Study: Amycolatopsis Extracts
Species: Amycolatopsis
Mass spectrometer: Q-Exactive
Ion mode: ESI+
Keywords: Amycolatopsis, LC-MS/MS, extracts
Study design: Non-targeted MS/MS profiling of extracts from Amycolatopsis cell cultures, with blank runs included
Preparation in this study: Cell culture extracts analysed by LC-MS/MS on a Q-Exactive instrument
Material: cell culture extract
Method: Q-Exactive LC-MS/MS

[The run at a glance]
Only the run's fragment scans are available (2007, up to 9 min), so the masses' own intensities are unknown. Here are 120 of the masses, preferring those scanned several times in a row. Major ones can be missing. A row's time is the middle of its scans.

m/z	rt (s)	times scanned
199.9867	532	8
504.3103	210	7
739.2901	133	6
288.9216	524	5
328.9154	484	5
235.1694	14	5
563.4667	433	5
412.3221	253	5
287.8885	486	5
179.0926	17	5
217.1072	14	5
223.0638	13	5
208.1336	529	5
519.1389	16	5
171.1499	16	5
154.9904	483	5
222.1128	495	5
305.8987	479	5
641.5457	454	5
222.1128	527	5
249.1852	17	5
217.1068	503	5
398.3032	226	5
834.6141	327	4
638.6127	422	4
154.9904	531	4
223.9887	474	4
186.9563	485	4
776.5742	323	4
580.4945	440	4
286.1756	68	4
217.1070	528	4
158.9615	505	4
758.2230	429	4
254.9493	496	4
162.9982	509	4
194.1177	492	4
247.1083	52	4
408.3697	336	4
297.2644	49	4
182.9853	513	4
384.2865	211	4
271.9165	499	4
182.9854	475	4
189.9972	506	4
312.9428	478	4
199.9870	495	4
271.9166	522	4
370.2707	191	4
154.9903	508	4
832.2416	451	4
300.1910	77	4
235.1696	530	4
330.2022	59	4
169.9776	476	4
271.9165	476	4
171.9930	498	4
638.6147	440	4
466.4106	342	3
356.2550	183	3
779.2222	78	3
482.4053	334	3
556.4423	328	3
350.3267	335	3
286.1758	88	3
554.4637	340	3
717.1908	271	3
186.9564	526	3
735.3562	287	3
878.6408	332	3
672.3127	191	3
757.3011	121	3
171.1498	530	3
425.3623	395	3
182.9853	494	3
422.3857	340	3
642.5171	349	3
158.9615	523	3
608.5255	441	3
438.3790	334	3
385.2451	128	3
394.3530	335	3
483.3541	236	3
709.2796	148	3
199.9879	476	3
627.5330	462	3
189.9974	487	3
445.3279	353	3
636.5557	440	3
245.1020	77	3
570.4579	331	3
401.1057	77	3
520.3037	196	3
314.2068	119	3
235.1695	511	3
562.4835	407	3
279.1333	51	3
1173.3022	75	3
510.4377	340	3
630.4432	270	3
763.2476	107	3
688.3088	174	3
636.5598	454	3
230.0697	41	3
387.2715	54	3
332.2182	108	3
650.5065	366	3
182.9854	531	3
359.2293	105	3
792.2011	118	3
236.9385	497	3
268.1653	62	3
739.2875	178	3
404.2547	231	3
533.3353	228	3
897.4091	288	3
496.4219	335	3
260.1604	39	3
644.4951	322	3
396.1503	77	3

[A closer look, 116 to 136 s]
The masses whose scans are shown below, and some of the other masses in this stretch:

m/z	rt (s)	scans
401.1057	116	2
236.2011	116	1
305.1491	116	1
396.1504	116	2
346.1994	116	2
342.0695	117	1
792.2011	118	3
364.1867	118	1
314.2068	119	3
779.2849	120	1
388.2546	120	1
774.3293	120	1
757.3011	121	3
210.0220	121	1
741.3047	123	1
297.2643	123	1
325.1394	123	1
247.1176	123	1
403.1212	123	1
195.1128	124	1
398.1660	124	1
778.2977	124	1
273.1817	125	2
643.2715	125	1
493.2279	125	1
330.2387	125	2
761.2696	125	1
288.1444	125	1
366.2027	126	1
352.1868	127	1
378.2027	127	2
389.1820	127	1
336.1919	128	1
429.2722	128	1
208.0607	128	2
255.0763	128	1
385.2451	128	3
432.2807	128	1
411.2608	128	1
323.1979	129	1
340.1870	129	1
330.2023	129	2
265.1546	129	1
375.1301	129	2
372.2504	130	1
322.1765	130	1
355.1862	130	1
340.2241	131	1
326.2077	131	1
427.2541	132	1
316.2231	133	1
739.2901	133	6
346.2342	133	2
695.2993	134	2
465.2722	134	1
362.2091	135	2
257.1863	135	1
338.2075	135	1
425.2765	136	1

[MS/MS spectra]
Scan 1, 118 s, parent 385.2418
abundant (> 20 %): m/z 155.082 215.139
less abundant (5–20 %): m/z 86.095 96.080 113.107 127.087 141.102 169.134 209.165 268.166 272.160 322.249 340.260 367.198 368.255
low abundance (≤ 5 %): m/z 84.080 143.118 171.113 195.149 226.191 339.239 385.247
C18H33N4O5+; most likely C18H32N4O5 as [M+H]+. No structure assigned. Estimated probability 0.95.
Annotated peaks:
- 113.107 C6H13N2+
- 127.087 C6H11N2O+
- 141.102 C7H13N2O+
- 155.082 C7H11N2O2+
- 169.134 C9H17N2O+
- 209.165 C12H21N2O+
- 215.139 C10H19N2O3+
- 268.166 C13H22N3O3+
- 272.160 C12H22N3O4+
- 385.247 C18H33N4O5+ precursor
Chance of each structure for C18H32N4O5 [M+H]+:
- 11% CCC(C)C(N)C(=O)NCC(=O)N1CCCC1C(=O)NC(C(=O)O)C(C)C (in silico)
- 11% CC(C)CC(N)C(=O)NCC(=O)N1CCCC1C(=O)NC(C(=O)O)C(C)C (in silico)
- 78% none of these

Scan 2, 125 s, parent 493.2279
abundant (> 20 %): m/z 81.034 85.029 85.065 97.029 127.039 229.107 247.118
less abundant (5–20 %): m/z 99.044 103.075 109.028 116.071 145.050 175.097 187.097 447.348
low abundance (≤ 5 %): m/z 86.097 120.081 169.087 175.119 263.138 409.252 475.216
Ion formula C22H37O12+; adduct and structure open. Estimated probability 0.99. Class: Saccharolipids.
Annotated peaks:
- 81.034 C5H5O+
- 85.029 C4H5O2+
- 85.065 C5H9O+
- 97.029 C5H5O2+
- 99.044 C5H7O2+
- 103.075 C5H11O2+
- 109.028 C6H5O2+
- 127.039 C6H7O3+
- 145.050 C6H9O4+
- 169.087 C9H13O3+
- 175.097 C8H15O4+
- 187.097 C9H15O4+
- 229.107 C11H17O5+
- 247.118 C11H19O6+

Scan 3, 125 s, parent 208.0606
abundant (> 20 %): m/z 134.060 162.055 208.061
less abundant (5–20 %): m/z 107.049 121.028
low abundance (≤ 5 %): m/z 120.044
Ion formula C10H10NO4+; adduct and structure open. Estimated probability 1.00.
Annotated peaks:
- 107.049 C7H7O+
- 121.028 C7H5O2+ (C3H5NO2 lost)
- 134.060 C8H8NO+ (C2H2O3 lost)
- 162.055 C9H8NO2+ (CH2O2 lost)
- 208.061 C10H10NO4+ precursor

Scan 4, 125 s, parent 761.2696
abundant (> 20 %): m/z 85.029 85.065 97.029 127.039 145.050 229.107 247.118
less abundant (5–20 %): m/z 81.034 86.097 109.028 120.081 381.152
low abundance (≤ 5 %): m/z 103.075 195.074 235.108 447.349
Tentatively Amychelin, O=CN(O)CCCC(NC(=O)C(CO)NC(=O)C(CO)NC(=O)C(CO)NC(=O)C1COC(c2ccccc2O)=N1)C(=O)NC1CCCN(O)C1=O or a related isomer (C30H42N8O14, [M+Na]+). This ion alone may not settle the call. Estimated probability 0.50.
Annotated peaks:
- 81.034 C5H5O+
- 85.029 C4H5O2+
- 85.065 C5H9O+
- 86.097 C5H12N+
- 97.029 C5H5O2+
- 103.075 C5H11O2+
- 109.028 C6H5O2+
- 120.081 C8H10N+
- 127.039 C6H7O3+
- 145.050 C6H9O4+

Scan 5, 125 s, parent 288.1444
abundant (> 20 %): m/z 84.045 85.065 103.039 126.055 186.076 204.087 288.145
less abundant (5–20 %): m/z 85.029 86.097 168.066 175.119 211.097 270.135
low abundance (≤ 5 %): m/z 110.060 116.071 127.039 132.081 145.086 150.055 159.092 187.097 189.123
C13H22NO6+; most likely C13H21NO6 as [M+H]+. No structure assigned. Estimated probability 0.81. Class: Carboxylic acids and derivatives.
Annotated peaks:
- 84.045 C4H6NO+
- 85.029 C4H5O2+
- 85.065 C5H9O+
- 86.097 C5H12N+
- 103.039 C4H7O3+
- 126.055 C6H8NO2+
- 145.086 C7H13O3+
- 168.066 C8H10NO3+
- 186.076 C8H12NO4+
- 187.097 C9H15O4+
- 204.087 C8H14NO5+ (C5H8O lost)
- 211.097 C11H15O4+ (C2H7NO2 lost)
- 270.135 C13H20NO5+ (H2O lost)
- 288.145 C13H22NO6+ precursor
Chance of each structure for C13H21NO6 [M+H]+:
- 10% CC(=O)NC1C(O)OC2C(OC(=O)CC(C)C)COC12
- 3% diethyl 2-(prop-2-enoxycarbonylamino)pentanedioate, C=CCOC(=O)NC(CCC(=O)OCC)C(=O)OCC
- 87% none of these

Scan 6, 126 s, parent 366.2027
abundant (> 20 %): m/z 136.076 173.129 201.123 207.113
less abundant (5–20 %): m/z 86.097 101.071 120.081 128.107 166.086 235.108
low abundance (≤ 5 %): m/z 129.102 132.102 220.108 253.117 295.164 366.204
Tentatively Thr-Val-Phe, CC(C)C(NC(=O)C(N)C(C)O)C(=O)NC(Cc1ccccc1)C(=O)O or a related isomer (C18H27N3O5, [M+H]+). Estimated probability 0.58.
Annotated peaks:
- 86.097 C5H12N+
- 101.071 C4H9N2O+
- 120.081 C8H10N+
- 128.107 C7H14NO+
- 129.102 C6H13N2O+
- 136.076 C8H10NO+
- 166.086 C9H12NO2+
- 173.129 C8H17N2O2+
- 201.123 C9H17N2O3+
- 207.113 C11H15N2O2+
- 235.108 C12H15N2O3+
- 253.117 C12H17N2O4+
- 366.204 C18H28N3O5+ precursor

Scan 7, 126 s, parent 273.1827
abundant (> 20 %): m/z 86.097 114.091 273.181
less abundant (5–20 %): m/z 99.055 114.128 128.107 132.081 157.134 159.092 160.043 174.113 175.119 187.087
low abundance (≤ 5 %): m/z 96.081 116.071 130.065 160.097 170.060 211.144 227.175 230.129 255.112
C13H25N2O4+; most likely C13H24N2O4 as [M+H]+. No structure assigned. Estimated probability 0.91. Class: Carboxylic acids and derivatives.
Annotated peaks:
- 86.097 C5H12N+
- 99.055 C4H7N2O+
- 114.091 C6H12NO+
- 114.128 C7H16N+
- 128.107 C7H14NO+
- 132.081 C9H10N+
- 157.134 C8H17N2O+
- 159.092 C10H11N2+
- 174.113 C8H16NO3+ (C5H9NO lost)
- 211.144 C11H19N2O2+ (C2H6O2 lost)
- 227.175 C12H23N2O2+ (CH2O2 lost)

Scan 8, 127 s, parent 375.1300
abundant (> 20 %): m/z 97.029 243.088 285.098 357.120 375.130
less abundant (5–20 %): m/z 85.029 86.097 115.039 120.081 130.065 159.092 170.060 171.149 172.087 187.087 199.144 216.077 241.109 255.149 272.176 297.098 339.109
C17H19N4O6+; most likely C17H18N4O6 as [M+H]+. No structure assigned. Estimated probability 0.94. Class: Pteridines and derivatives.
Annotated peaks:
- 85.029 C4H5O2+
- 86.097 C5H12N+
- 97.029 C5H5O2+
- 115.039 C5H7O3+
- 120.081 C8H10N+
- 130.065 C9H8N+
- 159.092 C10H11N2+
- 170.060 C11H8NO+
- 172.087 C10H10N3+
- 187.087 C11H11N2O+
- 216.077 C11H10N3O2+
- 241.109 C13H13N4O+
- 243.088 C12H11N4O2+
- 255.149 C16H19N2O+
- 285.098 C14H13N4O3+ (C3H6O3 lost)
- 297.098 C15H13N4O3+ (C2H6O3 lost)
- 339.109 C17H15N4O4+ (2 H2O lost)
- 357.120 C17H17N4O5+ (H2O lost)
- 375.130 C17H19N4O6+ precursor

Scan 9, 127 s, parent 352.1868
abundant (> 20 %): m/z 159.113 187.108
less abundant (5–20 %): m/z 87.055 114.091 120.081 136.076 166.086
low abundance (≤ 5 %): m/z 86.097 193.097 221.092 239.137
C17H26N3O5+; most likely C17H25N3O5 as [M+H]+. No structure assigned. Estimated probability 0.99.
Annotated peaks:
- 87.055 C3H7N2O+
- 114.091 C6H12NO+
- 120.081 C8H10N+
- 136.076 C8H10NO+
- 159.113 C7H15N2O2+
- 166.086 C9H12NO2+
- 187.108 C8H15N2O3+
Chance of each structure for C17H25N3O5 [M+H]+:
- 24% Ser-Val-Phe, CC(C)C(NC(=O)C(N)CO)C(=O)NC(Cc1ccccc1)C(=O)O
- 4% Val-Ser-Phe, CC(C)C(N)C(=O)NC(CO)C(=O)NC(Cc1ccccc1)C(=O)O
- 72% none of these

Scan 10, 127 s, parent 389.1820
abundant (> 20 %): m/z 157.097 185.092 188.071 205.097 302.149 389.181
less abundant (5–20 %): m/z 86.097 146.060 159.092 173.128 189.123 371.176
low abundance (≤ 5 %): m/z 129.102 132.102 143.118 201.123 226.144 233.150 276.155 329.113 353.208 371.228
Tentatively NC(CO)C(=O)N1CCCC1C(=O)NC(Cc1c[nH]c2ccccc12)C(=O)O or a related isomer (C19H24N4O5, [M+H]+). Estimated probability 0.51. Class: Carboxylic acids and derivatives.
Annotated peaks:
- 86.097 C5H12N+
- 132.102 C6H14NO2+
- 146.060 C9H8NO+
- 157.097 C7H13N2O2+
- 159.092 C10H11N2+
- 173.128 C8H17N2O2+
- 185.092 C8H13N2O3+
- 188.071 C11H10NO2+
- 189.123 C8H17N2O3+
- 201.123 C9H17N2O3+
- 205.097 C11H13N2O2+
- 302.149 C16H20N3O3+ (C3H5NO2 lost)
- 389.181 C19H25N4O5+ precursor
Chance of each structure for C19H24N4O5 [M+H]+:
- 38% NC(CO)C(=O)N1CCCC1C(=O)NC(Cc1c[nH]c2ccccc12)C(=O)O
- 62% none of these

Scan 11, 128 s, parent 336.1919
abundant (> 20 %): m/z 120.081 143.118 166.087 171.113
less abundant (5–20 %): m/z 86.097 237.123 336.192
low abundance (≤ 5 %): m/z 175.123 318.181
C17H26N3O4+; most likely C17H25N3O4 as [M+H]+. No structure assigned. Estimated probability 1.00.
Annotated peaks:
- 86.097 C5H12N+
- 120.081 C8H10N+
- 143.118 C7H15N2O+
- 166.087 C9H12NO2+
- 171.113 C8H15N2O2+
- 237.123 C12H17N2O3+ (C5H9NO lost)
- 318.181 C17H24N3O3+ (H2O lost)
- 336.192 C17H26N3O4+ precursor
Chance of each structure for C17H25N3O4 [M+H]+:
- 20% Gly-Leu-Phe, CC(C)CC(NC(=O)CN)C(=O)NC(Cc1ccccc1)C(=O)O
- 5% Leu-Gly-Phe, CC(C)CC(N)C(=O)NCC(=O)NC(Cc1ccccc1)C(=O)O
- 4% Val-Ala-Phe, CC(NC(=O)C(N)C(C)C)C(=O)NC(Cc1ccccc1)C(=O)O
- 71% none of these

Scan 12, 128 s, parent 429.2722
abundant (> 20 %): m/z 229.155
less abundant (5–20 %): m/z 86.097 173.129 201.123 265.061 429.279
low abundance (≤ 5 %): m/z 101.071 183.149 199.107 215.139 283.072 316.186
C20H37N4O6+; most likely C20H36N4O6 as [M+H]+. No structure assigned. Estimated probability 0.96.
Annotated peaks:
- 86.097 C5H12N+
- 173.129 C8H17N2O2+
- 201.123 C9H17N2O3+
- 229.155 C11H21N2O3+
Chance of each structure for C20H36N4O6 [M+H]+:
- 7% CCC(C)C(NC(=O)C1CCCN1C(=O)C(NC(=O)C(N)C(C)O)C(C)C)C(=O)O (in silico)
- 6% CC(C)CC(NC(=O)C1CCCN1C(=O)C(NC(=O)C(N)C(C)O)C(C)C)C(=O)O (in silico)
- 87% none of these

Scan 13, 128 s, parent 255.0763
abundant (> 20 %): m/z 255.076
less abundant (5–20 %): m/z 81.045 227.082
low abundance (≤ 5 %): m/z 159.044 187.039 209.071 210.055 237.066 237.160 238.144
C14H11N2O3+; most likely C14H10N2O3 as [M+H]+. No structure assigned. Estimated probability 0.95.
Annotated peaks:
- 81.045 C4H5N2+
- 159.044 C10H7O2+ (C4H4N2O lost)
- 187.039 C11H7O3+ (C3H4N2 lost)
- 227.082 C13H11N2O2+ (CO lost)
- 237.066 C14H9N2O2+ (H2O lost)
- 255.076 C14H11N2O3+ precursor

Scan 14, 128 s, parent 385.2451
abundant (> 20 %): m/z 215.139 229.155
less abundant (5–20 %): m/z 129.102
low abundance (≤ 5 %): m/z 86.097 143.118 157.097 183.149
C18H33N4O5+; most likely C18H32N4O5 as [M+H]+. No structure assigned. Estimated probability 1.00. Class: Polypeptides.
Annotated peaks:
- 129.102 C6H13N2O+
- 143.118 C7H15N2O+
- 215.139 C10H19N2O3+
- 229.155 C11H21N2O3+
Chance of each structure for C18H32N4O5 [M+H]+:
- 6% CC(C)CC(NC(=O)C1CCCN1C(=O)CNC(=O)C(N)C(C)C)C(=O)O (in silico)
- 5% CCC(C)C(NC(=O)C1CCCN1C(=O)CNC(=O)C(N)C(C)C)C(=O)O (in silico)
- 89% none of these

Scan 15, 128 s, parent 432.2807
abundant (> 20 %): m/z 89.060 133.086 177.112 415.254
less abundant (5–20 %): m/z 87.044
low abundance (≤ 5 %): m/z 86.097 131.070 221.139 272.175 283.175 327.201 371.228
[M+NH4]+ of C18H38O10, probably Nonaethylene glycol, OCCOCCOCCOCCOCCOCCOCCOCCOCCO. Estimated probability 0.88.
Annotated peaks:
- 87.044 C4H7O2+
- 89.060 C4H9O2+ (*CCOCCO)
- 133.086 C6H13O3+ (*CCOCCOCCO)
- 177.112 C8H17O4+ (*CCOCCOCCOCCO)
- 415.254 C18H39O10+ (NH3 lost)
Chance of each structure for C18H38O10 [M+NH4]+:
- 88% Nonaethylene glycol, OCCOCCOCCOCCOCCOCCOCCOCCOCCO
- 12% none of these

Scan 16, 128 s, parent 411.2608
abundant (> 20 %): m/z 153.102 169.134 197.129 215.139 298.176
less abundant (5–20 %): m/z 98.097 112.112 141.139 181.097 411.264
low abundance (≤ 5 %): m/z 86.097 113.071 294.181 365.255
C20H35N4O5+; most likely C20H34N4O5 as [M+H]+. No structure assigned. Estimated probability 0.96. Class: Polypeptides.
Annotated peaks:
- 86.097 C5H12N+
- 98.097 C6H12N+
- 112.112 C7H14N+
- 141.139 C8H17N2+
- 153.102 C8H13N2O+
- 169.134 C9H17N2O+
- 181.097 C9H13N2O2+
- 197.129 C10H17N2O2+
- 215.139 C10H19N2O3+
- 298.176 C14H24N3O4+
- 411.264 C20H35N4O5+ precursor

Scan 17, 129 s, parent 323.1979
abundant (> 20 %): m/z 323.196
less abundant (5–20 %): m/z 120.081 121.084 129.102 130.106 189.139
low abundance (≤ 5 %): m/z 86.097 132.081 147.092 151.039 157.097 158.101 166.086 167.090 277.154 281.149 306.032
Small ions: 147.092 C9H11N2+, 120.081 C8H10N+. Commonly read as 120.081 (phenylalanine immonium), though other structures fit. Formula candidates: C17H27N2O4+, score 0.09. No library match.

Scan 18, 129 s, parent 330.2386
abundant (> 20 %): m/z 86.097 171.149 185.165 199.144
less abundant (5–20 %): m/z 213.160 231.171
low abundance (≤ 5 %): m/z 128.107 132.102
C16H32N3O4+; most likely C16H31N3O4 as [M+H]+. No structure assigned. Estimated probability 1.00.
Annotated peaks:
- 86.097 C5H12N+
- 171.149 C9H19N2O+
- 185.165 C10H21N2O+
- 199.144 C10H19N2O2+
- 213.160 C11H21N2O2+
- 231.171 C11H23N2O3+ (C5H9NO lost)
Chance of each structure for C16H31N3O4 [M+H]+:
- 23% Val-Val-Ile, CCC(C)C(NC(=O)C(NC(=O)C(N)C(C)C)C(C)C)C(=O)O
- 16% Val-Val-Leu, CC(C)CC(NC(=O)C(NC(=O)C(N)C(C)C)C(C)C)C(=O)O
- 61% none of these

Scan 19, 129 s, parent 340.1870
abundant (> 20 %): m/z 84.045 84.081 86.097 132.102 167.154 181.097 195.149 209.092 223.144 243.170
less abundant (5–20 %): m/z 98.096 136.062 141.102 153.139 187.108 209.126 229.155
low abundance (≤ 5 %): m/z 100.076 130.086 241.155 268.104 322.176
Ion formula C16H26N3O5+; adduct and structure open. Estimated probability 0.99.
Annotated peaks:
- 84.045 C4H6NO+
- 84.081 C5H10N+
- 86.097 C5H12N+
- 98.096 C6H12N+
- 132.102 C6H14NO2+
- 141.102 C7H13N2O+
- 153.139 C9H17N2+
- 167.154 C10H19N2+
- 181.097 C9H13N2O2+
- 187.108 C8H15N2O3+
- 195.149 C11H19N2O+
- 209.092 C10H13N2O3+
- 223.144 C12H19N2O2+
- 229.155 C11H21N2O3+
- 243.170 C12H23N2O3+ (C4H3NO2 lost)
Chance of each structure for C16H25N3O5 [M+H]+:
- 8% CC(C)CC(NC(=O)C1CCCN1C(=O)C1CCC(=O)N1)C(=O)O (in silico)
- 6% CCC(C)C(NC(=O)C1CCCN1C(=O)C1CCC(=O)N1)C(=O)O (in silico)
- 86% none of these

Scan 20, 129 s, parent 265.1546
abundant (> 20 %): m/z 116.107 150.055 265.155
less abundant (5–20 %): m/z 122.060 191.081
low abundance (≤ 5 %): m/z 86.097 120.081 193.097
Ion formula C14H21N2O3+; adduct and structure open. Possibly formed in the source. Estimated probability 1.00.
Annotated peaks:
- 116.107 C6H14NO+
- 122.060 C7H8NO+
- 150.055 C8H8NO2+
- 191.081 C10H11N2O2+ (C4H10O lost)
- 265.155 C14H21N2O3+ precursor

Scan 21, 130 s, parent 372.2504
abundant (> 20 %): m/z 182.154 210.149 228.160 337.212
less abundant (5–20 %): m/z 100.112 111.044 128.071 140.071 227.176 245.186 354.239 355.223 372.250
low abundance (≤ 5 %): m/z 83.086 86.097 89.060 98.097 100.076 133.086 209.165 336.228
C18H34N3O5+; most likely C18H33N3O5 as [M+H]+. No structure assigned. Estimated probability 0.76. Class: Fatty Acyls.
Annotated peaks:
- 100.076 C5H10NO+
- 100.112 C6H14N+
- 111.044 C6H7O2+
- 128.071 C6H10NO2+
- 140.071 C7H10NO2+
- 182.154 C11H20NO+
- 209.165 C12H21N2O+
- 210.149 C12H20NO2+
- 227.176 C12H23N2O2+
- 228.160 C12H22NO3+
- 245.186 C12H25N2O3+
- 337.212 C18H29N2O4+ (H2O + NH3 lost)
- 354.239 C18H32N3O4+ (H2O lost)
- 355.223 C18H31N2O5+ (NH3 lost)
- 372.250 C18H34N3O5+ precursor

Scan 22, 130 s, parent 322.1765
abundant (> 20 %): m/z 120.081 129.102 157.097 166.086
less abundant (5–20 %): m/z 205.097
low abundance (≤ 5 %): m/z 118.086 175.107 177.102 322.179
C16H24N3O4+; most likely C16H23N3O4 as [M+H]+. No structure assigned. Estimated probability 1.00.
Annotated peaks:
- 120.081 C8H10N+
- 129.102 C6H13N2O+
- 157.097 C7H13N2O2+
- 166.086 C9H12NO2+
- 205.097 C11H13N2O2+
- 322.179 C16H24N3O4+ precursor

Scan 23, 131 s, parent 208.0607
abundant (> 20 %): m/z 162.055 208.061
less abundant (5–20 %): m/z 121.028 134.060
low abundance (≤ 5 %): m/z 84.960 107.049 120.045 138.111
[M+H]+ of C10H9NO4; best candidate, uncertain: O=C(O)C1COC(c2ccccc2O)=N1. Estimated probability 0.62.
Annotated peaks:
- 107.049 C7H7O+
- 121.028 C7H5O2+ (C3H5NO2 lost)
- 134.060 C8H8NO+ (C2H2O3 lost)
- 162.055 C9H8NO2+ (CH2O2 lost)
- 208.061 C10H10NO4+ precursor
Chance of each structure for C10H9NO4 [M+H]+:
- 62% O=C(O)C1COC(c2ccccc2O)=N1
- 9% O=C(O)C1COC(c2ccc(O)cc2)=N1
- 3% 5-oxo-3,4-dihydro-2H-1,4-benzoxazepine-3-carboxylic acid, O=C1NC(C(=O)O)COc2ccccc21
- 26% none of these

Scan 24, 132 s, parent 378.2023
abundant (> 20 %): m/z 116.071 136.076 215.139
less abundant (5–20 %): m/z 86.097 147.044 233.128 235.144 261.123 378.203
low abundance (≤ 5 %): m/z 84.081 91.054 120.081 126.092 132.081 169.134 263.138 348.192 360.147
Tentatively Tyr-Pro-Val, CC(C)C(NC(=O)C1CCCN1C(=O)C(N)Cc1ccc(O)cc1)C(=O)O or a related isomer (C19H27N3O5, [M+H]+). Estimated probability 0.70.
Annotated peaks:
- 86.097 C5H12N+
- 116.071 C5H10NO2+
- 120.081 C8H10N+
- 136.076 C8H10NO+
- 147.044 C9H7O2+
- 215.139 C10H19N2O3+
- 233.128 C13H17N2O2+
- 235.144 C13H19N2O2+
- 261.123 C14H17N2O3+
- 378.203 C19H28N3O5+ precursor

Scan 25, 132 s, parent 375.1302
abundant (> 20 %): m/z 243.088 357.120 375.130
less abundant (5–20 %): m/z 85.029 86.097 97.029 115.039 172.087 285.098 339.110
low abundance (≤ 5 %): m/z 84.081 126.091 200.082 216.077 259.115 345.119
C17H19N4O6+; most likely C17H18N4O6 as [M+H]+. No structure assigned. Estimated probability 0.97. Class: Pteridines and derivatives.
Annotated peaks:
- 85.029 C4H5O2+
- 86.097 C5H12N+
- 97.029 C5H5O2+
- 115.039 C5H7O3+
- 172.087 C10H10N3+
- 216.077 C11H10N3O2+
- 243.088 C12H11N4O2+
- 285.098 C14H13N4O3+ (C3H6O3 lost)
- 339.110 C17H15N4O4+ (2 H2O lost)
- 345.119 C16H17N4O5+ (CH2O lost)
- 357.120 C17H17N4O5+ (H2O lost)
- 375.130 C17H19N4O6+ precursor

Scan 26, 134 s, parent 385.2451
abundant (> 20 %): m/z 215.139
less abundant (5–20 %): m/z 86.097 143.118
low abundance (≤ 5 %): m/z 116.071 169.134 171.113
C18H33N4O5+; most likely C18H32N4O5 as [M+H]+. No structure assigned. Estimated probability 1.00. Class: Polypeptides.
Annotated peaks:
- 86.097 C5H12N+
- 143.118 C7H15N2O+
- 215.139 C10H19N2O3+
Chance of each structure for C18H32N4O5 [M+H]+:
- 9% CC(C)CC(NC(=O)CN)C(=O)N1CCCC1C(=O)NC(C(=O)O)C(C)C (in silico)
- 8% CCC(C)C(NC(=O)CN)C(=O)N1CCCC1C(=O)NC(C(=O)O)C(C)C (in silico)
- 83% none of these

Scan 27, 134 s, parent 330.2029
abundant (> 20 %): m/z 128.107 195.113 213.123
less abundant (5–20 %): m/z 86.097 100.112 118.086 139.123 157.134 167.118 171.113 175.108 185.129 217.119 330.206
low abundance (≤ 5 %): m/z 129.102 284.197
C15H28N3O5+; most likely C15H27N3O5 as [M+H]+. No structure assigned. Estimated probability 0.84. Class: Carboxylic acids and derivatives.
Annotated peaks:
- 86.097 C5H12N+
- 100.112 C6H14N+
- 118.086 C5H12NO2+
- 128.107 C7H14NO+
- 129.102 C6H13N2O+
- 139.123 C8H15N2+
- 157.134 C8H17N2O+
- 167.118 C9H15N2O+
- 171.113 C8H15N2O2+
- 175.108 C7H15N2O3+
- 185.129 C9H17N2O2+
- 195.113 C10H15N2O2+
- 213.123 C10H17N2O3+
- 217.119 C9H17N2O4+
- 284.197 C14H26N3O3+ (CH2O2 lost)
- 330.206 C15H28N3O5+ precursor

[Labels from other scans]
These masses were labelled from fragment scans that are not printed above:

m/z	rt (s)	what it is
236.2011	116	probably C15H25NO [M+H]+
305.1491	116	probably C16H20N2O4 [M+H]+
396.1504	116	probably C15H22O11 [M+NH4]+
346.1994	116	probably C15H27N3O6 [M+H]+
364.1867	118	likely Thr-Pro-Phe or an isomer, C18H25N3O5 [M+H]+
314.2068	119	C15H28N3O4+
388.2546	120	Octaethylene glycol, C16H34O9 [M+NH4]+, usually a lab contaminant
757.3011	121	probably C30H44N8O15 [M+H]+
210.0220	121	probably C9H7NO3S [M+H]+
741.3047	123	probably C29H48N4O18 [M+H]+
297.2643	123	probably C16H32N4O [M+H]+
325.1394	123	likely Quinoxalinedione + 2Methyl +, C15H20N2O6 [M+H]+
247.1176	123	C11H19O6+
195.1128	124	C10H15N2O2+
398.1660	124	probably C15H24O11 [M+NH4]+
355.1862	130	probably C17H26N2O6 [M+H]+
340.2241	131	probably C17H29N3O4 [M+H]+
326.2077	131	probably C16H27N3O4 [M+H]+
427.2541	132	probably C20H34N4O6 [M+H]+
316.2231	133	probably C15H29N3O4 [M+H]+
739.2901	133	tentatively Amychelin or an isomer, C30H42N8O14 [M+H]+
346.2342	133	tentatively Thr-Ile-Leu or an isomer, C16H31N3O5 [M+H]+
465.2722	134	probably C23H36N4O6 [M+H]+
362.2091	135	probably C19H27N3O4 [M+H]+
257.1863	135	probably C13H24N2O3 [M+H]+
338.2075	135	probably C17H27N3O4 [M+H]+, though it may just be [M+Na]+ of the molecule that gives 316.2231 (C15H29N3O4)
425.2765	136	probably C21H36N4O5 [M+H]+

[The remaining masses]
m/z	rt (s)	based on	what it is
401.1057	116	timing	probably [M+Na]+ of the molecule that gives 396.1504 (C15H22O11)
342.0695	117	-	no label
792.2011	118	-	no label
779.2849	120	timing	probably [M+Na]+ of the molecule that gives 757.3011 (C30H44N8O15)
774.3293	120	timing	probably [M+NH4]+ of the molecule that gives 757.3011 (C30H44N8O15)
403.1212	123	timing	probably [M+Na]+ of the molecule that gives 398.1660 (C15H24O11)
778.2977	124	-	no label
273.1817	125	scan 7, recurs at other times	probably C13H24N2O4 [M+H]+ (perhaps background, or a peak's tail)
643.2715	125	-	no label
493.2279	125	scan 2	C22H37O12+
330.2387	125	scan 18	probably C16H31N3O4 [M+H]+
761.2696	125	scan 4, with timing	tentatively Amychelin or an isomer, C30H42N8O14 [M+Na]+, though it may just be [2M+H]+ of the molecule that gives 398.1660 (C15H24O11)
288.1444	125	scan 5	probably C13H21NO6 [M+H]+
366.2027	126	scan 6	tentatively Thr-Val-Phe or an isomer, C18H27N3O5 [M+H]+
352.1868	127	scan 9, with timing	probably C17H25N3O5 [M+H]+, though it may just be [M+Na]+ of the molecule that gives 330.2023 (C15H27N3O5)
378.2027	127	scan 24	tentatively Tyr-Pro-Val or an isomer, C19H27N3O5 [M+H]+
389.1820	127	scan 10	tentatively NC(CO)C(=O)N1CCCC1C(=O)NC(Cc1c[nH]c2ccccc12)C(=O)O or an isomer, C19H24N4O5 [M+H]+
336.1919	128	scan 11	probably C17H25N3O4 [M+H]+
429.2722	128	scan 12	probably C20H36N4O6 [M+H]+
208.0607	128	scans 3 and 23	tentatively O=C(O)C1COC(c2ccccc2O)=N1, C10H9NO4 [M+H]+
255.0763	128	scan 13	probably C14H10N2O3 [M+H]+
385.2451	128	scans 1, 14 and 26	probably C18H32N4O5 [M+H]+
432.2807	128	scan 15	likely Nonaethylene glycol, C18H38O10 [M+NH4]+, usually a lab contaminant
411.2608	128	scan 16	probably C20H34N4O5 [M+H]+
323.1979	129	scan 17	no label
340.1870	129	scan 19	C16H26N3O5+
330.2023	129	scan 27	probably C15H27N3O5 [M+H]+
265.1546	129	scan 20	C14H21N2O3+
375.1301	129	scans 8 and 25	probably C17H18N4O6 [M+H]+
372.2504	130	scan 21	probably C18H33N3O5 [M+H]+
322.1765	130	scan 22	probably C16H23N3O4 [M+H]+
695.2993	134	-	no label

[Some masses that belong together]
- At 116 s, 2 masses probably come from one molecule, C15H22O11: 396.1504 [M+NH4]+ and 401.1057 [M+Na]+.
- At 121 s, 3 masses probably come from one molecule, C30H44N8O15: 757.3011 [M+H]+, 779.2849 [M+Na]+ and 774.3293 [M+NH4]+.
- At 124 s, 2 masses probably come from one molecule, C15H24O11: 398.1660 [M+NH4]+ and 403.1212 [M+Na]+.